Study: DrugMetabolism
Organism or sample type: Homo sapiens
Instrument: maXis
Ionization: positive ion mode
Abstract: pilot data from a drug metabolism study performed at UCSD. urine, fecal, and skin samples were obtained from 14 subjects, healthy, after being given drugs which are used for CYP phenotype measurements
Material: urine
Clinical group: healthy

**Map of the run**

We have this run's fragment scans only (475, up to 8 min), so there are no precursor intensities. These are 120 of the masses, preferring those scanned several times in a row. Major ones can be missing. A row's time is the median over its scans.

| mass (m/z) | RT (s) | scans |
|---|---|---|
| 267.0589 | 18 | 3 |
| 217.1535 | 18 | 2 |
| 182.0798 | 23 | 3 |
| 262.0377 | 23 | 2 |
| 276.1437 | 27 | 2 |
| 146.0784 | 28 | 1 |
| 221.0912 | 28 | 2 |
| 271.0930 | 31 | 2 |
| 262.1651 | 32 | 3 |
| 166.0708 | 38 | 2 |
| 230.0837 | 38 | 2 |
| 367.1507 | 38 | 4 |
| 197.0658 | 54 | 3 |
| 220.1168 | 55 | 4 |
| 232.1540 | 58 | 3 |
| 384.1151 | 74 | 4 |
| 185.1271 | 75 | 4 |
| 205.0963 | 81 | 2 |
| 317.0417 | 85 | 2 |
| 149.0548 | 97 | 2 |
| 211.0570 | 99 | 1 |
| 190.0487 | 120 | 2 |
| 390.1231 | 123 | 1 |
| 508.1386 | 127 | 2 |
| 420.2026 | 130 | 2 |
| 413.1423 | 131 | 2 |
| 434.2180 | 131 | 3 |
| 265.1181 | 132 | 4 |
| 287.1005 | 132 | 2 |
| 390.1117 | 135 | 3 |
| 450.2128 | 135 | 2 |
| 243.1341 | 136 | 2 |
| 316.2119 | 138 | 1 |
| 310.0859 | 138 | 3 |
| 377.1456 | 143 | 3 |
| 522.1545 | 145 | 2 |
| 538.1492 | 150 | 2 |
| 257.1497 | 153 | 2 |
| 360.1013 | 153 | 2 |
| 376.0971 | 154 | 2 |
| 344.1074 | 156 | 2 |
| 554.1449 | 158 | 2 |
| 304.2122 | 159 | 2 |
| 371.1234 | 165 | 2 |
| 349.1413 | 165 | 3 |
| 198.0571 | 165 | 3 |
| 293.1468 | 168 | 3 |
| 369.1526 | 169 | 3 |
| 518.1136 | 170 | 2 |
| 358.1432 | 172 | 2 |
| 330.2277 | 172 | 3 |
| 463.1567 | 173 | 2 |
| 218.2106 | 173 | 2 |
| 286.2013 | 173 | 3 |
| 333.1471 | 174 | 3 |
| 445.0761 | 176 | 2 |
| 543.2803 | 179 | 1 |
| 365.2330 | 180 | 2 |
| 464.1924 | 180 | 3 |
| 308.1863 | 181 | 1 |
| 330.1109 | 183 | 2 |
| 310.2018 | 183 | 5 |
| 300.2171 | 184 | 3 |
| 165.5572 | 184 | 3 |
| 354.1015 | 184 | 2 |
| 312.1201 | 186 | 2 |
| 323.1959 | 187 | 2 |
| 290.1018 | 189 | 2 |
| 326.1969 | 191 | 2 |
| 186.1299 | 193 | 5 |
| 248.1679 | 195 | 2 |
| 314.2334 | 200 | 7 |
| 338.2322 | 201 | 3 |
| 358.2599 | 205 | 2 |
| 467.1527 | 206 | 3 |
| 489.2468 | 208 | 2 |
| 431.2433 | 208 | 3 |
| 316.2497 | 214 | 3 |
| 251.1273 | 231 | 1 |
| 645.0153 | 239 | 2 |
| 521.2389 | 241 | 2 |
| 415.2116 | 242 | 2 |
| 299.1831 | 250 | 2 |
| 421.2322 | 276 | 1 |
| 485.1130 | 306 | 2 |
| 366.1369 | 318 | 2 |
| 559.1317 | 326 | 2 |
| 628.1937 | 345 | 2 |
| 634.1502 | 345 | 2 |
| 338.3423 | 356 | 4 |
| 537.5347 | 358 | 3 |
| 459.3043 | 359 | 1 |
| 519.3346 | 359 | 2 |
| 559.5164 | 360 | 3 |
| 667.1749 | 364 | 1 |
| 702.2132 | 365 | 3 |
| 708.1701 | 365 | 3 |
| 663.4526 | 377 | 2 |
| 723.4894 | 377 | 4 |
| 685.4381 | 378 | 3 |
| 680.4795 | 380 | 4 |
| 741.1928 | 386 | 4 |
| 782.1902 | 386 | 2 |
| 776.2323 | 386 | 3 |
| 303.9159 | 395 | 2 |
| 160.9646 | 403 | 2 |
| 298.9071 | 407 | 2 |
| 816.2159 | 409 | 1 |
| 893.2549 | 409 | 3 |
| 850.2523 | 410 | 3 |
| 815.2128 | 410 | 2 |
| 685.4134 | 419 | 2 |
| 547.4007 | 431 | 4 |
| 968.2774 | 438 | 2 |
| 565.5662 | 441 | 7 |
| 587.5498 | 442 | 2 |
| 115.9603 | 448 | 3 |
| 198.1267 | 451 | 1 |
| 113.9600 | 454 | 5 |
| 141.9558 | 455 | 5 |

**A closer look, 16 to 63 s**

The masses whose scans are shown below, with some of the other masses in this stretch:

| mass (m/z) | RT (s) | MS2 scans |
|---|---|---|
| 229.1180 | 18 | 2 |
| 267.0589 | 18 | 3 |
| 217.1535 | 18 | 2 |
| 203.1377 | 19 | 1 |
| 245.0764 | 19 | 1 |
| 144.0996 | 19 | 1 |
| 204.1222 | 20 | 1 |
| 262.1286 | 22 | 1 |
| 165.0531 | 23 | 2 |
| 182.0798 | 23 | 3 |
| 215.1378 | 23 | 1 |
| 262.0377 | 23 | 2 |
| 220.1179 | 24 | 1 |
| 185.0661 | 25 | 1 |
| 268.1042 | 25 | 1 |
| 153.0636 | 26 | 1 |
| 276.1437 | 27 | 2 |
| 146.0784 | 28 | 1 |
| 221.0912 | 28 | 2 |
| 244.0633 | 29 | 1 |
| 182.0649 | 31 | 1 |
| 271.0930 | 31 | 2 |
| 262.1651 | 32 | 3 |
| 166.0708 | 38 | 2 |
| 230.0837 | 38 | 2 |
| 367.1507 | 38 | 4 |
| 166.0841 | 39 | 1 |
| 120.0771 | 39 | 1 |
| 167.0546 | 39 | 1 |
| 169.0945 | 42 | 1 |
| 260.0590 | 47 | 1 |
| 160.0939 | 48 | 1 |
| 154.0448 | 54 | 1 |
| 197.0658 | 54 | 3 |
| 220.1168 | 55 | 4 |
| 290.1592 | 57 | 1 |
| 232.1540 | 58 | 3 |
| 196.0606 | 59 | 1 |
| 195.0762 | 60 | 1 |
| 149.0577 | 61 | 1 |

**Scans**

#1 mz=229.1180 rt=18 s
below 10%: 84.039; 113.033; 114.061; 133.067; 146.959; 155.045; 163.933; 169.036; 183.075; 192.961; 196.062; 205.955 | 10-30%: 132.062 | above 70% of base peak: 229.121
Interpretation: Neutral losses: C2H6O to 183.075. By mass alone: 113.033 C4H5N2O2+.

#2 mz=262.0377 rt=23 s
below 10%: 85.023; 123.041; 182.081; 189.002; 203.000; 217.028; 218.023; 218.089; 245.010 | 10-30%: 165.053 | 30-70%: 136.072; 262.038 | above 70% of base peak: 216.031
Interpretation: [M+H]+ of C9H11NO6S, probably tyrosine O-sulfate, NC(Cc1ccc(OS(=O)(=O)O)cc1)C(=O)O. Estimated probability 0.72. Class: Carboxylic acids and derivatives.
Annotated peaks:
- 165.053 = C9H9O3+ (loss of H3NO3S)
- 182.081 = C9H12NO3+ (loss of SO3)
- 203.000 = C7H7O5S+ (loss of C2H5NO)
- 216.031 = C8H10NO4S+ (loss of CH2O2)
- 245.010 = C9H9O6S+ (loss of NH3)
- 262.038 = C9H12NO6S+ precursor
Chance of each structure for C9H11NO6S [M+H]+:
- tyrosine O-sulfate, NC(Cc1ccc(OS(=O)(=O)O)cc1)C(=O)O: 72%
- N-sulfotyrosine, O=C(O)C(Cc1ccc(O)cc1)NS(=O)(=O)O: 4%
- other: 24%

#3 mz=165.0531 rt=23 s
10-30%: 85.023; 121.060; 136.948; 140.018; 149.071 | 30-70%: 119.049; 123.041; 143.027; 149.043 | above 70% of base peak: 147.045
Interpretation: Ion formula probably C9H9O3+.

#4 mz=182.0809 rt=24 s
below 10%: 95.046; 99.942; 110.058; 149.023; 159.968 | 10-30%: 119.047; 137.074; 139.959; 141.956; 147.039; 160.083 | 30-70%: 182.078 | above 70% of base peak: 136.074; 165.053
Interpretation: Tyrosine, NC(Cc1ccc(O)cc1)C(=O)O; C9H11NO3, [M+H]+. No standard was run. Estimated probability 0.91. Class: Carboxylic acids and derivatives. A better scan would help confirm this.
Annotated peaks:
- 110.058 = C6H8NO+ (loss of C3H4O2)
- 119.047 = C8H7O+ (loss of CH5NO2)
- 136.074 = C8H10NO+ tyrosine immonium
- 165.053 = C9H9O3+ (loss of NH3)
Chance of each structure for C9H11NO3 [M+H]+:
- Tyrosine, NC(Cc1ccc(O)cc1)C(=O)O: 91%
- other: 9%

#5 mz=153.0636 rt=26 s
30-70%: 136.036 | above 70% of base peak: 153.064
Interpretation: Ion formula probably C5H10N2NaO2+. A better scan would help confirm this. Estimated probability 0.79.
Annotated peaks:
- 136.036 = C5H7NNaO2+ (loss of NH3)
- 153.064 = C5H10N2NaO2+ precursor

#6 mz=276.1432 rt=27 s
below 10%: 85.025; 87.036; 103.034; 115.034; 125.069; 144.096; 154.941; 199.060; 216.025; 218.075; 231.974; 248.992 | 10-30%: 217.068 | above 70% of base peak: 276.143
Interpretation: Ion formula probably C12H22NO6+. Estimated probability 0.86. Class: Fatty Acyls.
Annotated peaks:
- 199.060 = C9H11O5+
- 217.068 = C9H13O6+ (loss of C3H9N)
- 276.143 = C12H22NO6+ precursor

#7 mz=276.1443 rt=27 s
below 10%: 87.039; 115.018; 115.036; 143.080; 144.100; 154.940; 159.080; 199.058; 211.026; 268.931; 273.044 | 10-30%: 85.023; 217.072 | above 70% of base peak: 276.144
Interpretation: Ion formula probably C12H22NO6+.

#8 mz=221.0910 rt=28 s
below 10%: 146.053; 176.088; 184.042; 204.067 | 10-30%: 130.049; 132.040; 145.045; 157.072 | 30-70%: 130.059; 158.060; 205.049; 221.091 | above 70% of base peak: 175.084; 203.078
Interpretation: Ion formula C11H13N2O3+; adduct and structure open. A better scan would help confirm this.

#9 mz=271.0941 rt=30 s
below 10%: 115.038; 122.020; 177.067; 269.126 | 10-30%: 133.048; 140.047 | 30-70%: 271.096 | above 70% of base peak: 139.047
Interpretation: Likely formula C11H14N2O6 ([M+H]+, ion C11H15N2O6+). Estimated probability 0.78.
Annotated peaks:
- 115.038 = C5H7O3+
- 133.048 = C5H9O4+
Chance of each structure for C11H14N2O6 [M+H]+:
- 1 Beta-ribofuranosylpyridin-4-one 3-carboxamide, NC(=O)c1cn(C2OC(CO)C(O)C2O)ccc1=O: 12%
- other: 88%

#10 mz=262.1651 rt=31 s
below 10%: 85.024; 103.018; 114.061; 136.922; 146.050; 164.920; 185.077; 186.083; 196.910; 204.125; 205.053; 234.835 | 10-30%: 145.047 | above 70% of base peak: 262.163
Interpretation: Ion formula C12H24NO5+; adduct and structure open. A better scan would help confirm this.

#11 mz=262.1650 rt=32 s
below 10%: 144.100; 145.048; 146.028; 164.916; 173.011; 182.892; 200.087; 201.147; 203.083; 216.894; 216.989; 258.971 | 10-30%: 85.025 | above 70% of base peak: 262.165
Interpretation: Ion formula probably C12H24NO5+. A better scan would help confirm this.

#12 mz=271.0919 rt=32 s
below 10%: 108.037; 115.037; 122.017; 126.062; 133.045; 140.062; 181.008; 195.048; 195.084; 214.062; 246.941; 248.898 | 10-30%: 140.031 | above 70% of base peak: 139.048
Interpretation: Ion formula probably C11H15N2O6+. Estimated probability 0.50.
Annotated peaks:
- 115.037 = C5H7O3+
- 139.048 = C6H7N2O2+
Chance of each structure for C11H14N2O6 [M+H]+:
- 1 Beta-ribofuranosylpyridin-4-one 3-carboxamide, NC(=O)c1cn(C2OC(CO)C(O)C2O)ccc1=O: 12%
- other: 88%

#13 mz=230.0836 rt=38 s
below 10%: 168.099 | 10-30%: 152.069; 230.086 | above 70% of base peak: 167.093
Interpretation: Likely formula C10H15NO3S ([M+H]+, ion C10H16NO3S+). Estimated probability 0.89. Class: Pyridines and derivatives. A better scan would help confirm this.
Annotated peaks:
- 152.069 = C8H10NO2+ (loss of C2H6OS)
- 230.086 = C10H16NO3S+ precursor

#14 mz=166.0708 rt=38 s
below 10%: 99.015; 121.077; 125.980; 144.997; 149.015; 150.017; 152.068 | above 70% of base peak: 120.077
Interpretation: Candidate ion formulas, none certain: C5H12NO5+, score 0.17.

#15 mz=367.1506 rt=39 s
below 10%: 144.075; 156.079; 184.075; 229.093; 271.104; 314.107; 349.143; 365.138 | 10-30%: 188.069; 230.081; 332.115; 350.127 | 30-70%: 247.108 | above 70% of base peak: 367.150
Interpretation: [M+H]+ of C17H22N2O7; a weak lead is Tryptophan 2-C-mannoside, NC(Cc1c(C2OC(CO)C(O)C(O)C2O)[nH]c2ccccc12)C(=O)O or something close to it. Estimated probability 0.67.
Annotated peaks:
- 156.079 = C11H10N+
- 184.075 = C12H10NO+
- 188.069 = C11H10NO2+
- 230.081 = C13H12NO3+
- 247.108 = C13H15N2O3+
- 367.150 = C17H23N2O7+ precursor
Chance of each structure for C17H22N2O7 [M+H]+:
- Tryptophan 2-C-mannoside, NC(Cc1c(C2OC(CO)C(O)C(O)C2O)[nH]c2ccccc12)C(=O)O: 40%
- O=C(O)C1Cc2c([nH]c3ccccc23)C(C(O)C(O)C(O)C(O)CO)N1: 9%
- other: 51%

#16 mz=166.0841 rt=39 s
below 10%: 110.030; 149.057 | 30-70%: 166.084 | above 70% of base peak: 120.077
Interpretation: Neutral losses: CH2O2 to 120.077. Candidate ion formulas, none certain: C7H13NNaO2+, score 0.15.

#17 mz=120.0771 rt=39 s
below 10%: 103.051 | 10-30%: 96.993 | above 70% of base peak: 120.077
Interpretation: Likely formula C3H9N3O2 ([M+H]+, ion C3H10N3O2+).

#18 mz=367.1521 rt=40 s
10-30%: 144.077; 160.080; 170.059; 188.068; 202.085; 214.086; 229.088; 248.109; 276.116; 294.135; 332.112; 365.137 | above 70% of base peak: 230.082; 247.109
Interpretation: [M+H]+ of C17H22N2O7, probably Tryptophan 2-C-mannoside, NC(Cc1c(C2OC(CO)C(O)C(O)C2O)[nH]c2ccccc12)C(=O)O. A better scan would help confirm this. Estimated probability 0.71.
Annotated peaks:
- 170.059 = C11H8NO+
- 202.085 = C12H12NO2+
- 214.086 = C13H12NO2+
- 230.082 = C13H12NO3+
- 247.109 = C13H15N2O3+
- 294.135 = C15H20NO5+ (loss of C2H3NO2)
- 332.112 = C17H18NO6+ (loss of H2O + NH3)
Chance of each structure for C17H22N2O7 [M+H]+:
- Tryptophan 2-C-mannoside, NC(Cc1c(C2OC(CO)C(O)C(O)C2O)[nH]c2ccccc12)C(=O)O: 71%
- other: 29%

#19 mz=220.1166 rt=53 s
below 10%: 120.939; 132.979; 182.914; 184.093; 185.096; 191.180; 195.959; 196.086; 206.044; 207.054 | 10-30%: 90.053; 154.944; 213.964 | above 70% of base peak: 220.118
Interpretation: Ion formula C9H18NO5+; adduct and structure open. A better scan would help confirm this.

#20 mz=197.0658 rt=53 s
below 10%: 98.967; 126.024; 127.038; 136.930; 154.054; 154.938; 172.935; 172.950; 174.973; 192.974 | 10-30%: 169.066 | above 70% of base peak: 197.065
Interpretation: Ion formula C7H9N4O3+; adduct and structure open. A better scan would help confirm this.

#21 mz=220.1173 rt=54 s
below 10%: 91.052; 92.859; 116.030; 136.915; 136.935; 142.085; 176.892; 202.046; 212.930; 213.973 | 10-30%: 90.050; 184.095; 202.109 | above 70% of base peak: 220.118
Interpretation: [M+H]+ of C9H17NO5; a weak lead is pantothenic acid, CC(C)(CO)C(O)C(=O)NCCC(=O)O or something close to it.

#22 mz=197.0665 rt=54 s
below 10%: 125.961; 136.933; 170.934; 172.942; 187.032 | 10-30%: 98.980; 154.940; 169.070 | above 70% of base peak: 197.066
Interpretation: Ion formula C7H9N4O3+; adduct and structure open. A better scan would help confirm this.

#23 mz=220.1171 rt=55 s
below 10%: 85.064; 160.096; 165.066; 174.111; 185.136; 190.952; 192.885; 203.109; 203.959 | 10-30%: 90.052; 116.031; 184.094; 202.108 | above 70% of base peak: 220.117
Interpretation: Ion formula C9H18NO5+; adduct and structure open. A better scan would help confirm this.

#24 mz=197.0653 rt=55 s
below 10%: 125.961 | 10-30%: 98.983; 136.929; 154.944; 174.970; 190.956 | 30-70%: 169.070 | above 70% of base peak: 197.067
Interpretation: Ion formula C7H9N4O3+; adduct and structure open. A better scan would help confirm this.

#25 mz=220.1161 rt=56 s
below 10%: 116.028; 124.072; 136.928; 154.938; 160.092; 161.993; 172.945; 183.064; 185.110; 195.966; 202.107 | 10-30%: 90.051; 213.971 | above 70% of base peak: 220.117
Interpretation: Ion formula C9H18NO5+; adduct and structure open. A better scan would help confirm this.

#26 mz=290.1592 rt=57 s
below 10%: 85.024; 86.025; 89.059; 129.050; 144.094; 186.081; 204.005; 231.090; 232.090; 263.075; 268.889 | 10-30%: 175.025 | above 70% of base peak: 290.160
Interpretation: Ion formula probably C13H24NO6+. A better scan would help confirm this.

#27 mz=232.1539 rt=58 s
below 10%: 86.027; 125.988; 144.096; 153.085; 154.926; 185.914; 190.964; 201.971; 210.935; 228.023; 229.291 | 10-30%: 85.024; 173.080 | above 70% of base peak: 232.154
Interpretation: Ion formula C11H22NO4+; adduct and structure open.

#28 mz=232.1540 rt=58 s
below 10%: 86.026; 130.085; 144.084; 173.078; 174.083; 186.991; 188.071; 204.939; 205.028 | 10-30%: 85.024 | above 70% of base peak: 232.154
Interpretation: Ion formula C11H22NO4+; adduct and structure open. A better scan would help confirm this.

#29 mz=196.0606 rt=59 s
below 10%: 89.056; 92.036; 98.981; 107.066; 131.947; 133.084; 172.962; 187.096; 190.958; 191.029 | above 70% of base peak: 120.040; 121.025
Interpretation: Ion formula C9H10NO4+; adduct and structure open. A better scan would help confirm this.

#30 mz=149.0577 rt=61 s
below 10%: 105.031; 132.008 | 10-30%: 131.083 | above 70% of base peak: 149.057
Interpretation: Ion formula probably C7H10NaO2+. A better scan would help confirm this.

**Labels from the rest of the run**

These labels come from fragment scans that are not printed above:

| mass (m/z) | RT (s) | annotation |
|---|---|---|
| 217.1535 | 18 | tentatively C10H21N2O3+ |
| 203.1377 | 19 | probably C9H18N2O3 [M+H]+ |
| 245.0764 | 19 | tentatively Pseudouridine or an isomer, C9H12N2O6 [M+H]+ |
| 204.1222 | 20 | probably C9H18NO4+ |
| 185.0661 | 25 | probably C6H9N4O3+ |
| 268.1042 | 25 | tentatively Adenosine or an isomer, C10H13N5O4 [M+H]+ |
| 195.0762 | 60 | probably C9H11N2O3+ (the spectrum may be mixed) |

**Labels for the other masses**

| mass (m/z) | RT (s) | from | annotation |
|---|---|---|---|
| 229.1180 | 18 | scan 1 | unknown |
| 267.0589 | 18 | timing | probably [M+Na]+ of the molecule that gives 245.0764 (tentatively Pseudouridine or an isomer) |
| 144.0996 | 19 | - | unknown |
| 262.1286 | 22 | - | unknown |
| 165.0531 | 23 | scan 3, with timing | probably [M+H-NH3]+ of the molecule that gives 182.0798 (likely Tyrosine) |
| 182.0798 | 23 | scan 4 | likely Tyrosine, C9H11NO3 [M+H]+ |
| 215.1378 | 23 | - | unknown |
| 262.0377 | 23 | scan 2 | likely tyrosine O-sulfate, C9H11NO6S [M+H]+ |
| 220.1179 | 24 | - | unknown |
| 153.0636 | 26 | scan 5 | tentatively C5H10N2NaO2+ |
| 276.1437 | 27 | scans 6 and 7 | tentatively C12H22NO6+ |
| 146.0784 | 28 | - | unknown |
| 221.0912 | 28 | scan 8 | probably C11H13N2O3+ |
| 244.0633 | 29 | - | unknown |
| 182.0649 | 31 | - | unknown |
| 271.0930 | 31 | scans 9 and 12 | probably C11H14N2O6 [M+H]+ |
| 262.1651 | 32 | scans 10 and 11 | probably C12H24NO5+ |
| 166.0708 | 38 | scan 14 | unknown |
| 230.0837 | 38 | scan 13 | probably C10H15NO3S [M+H]+ |
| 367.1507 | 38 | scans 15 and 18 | likely Tryptophan 2-C-mannoside, C17H22N2O7 [M+H]+ |
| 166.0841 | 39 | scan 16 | unknown |
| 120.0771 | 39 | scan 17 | probably C3H9N3O2 [M+H]+ |
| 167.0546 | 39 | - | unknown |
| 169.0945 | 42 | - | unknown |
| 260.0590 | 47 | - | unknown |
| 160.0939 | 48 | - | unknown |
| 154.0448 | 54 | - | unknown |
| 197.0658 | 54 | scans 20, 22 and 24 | probably C7H9N4O3+ |
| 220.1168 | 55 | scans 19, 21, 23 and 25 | tentatively pantothenic acid or an isomer, C9H17NO5 [M+H]+ |
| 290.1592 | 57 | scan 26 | tentatively C13H24NO6+ |
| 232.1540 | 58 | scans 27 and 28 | probably C11H22NO4+ |
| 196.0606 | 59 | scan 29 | probably C9H10NO4+ |
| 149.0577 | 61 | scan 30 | tentatively C7H10NaO2+ |

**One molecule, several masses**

- At 19 s, 2 masses probably come from one molecule, tentatively Pseudouridine or an isomer (C9H12N2O6): 245.0764 [M+H]+ and 267.0589 [M+Na]+.
- At 23 s, 2 masses probably come from one molecule, likely Tyrosine (C9H11NO3): 182.0798 [M+H]+ and 165.0531 [M+H-NH3]+.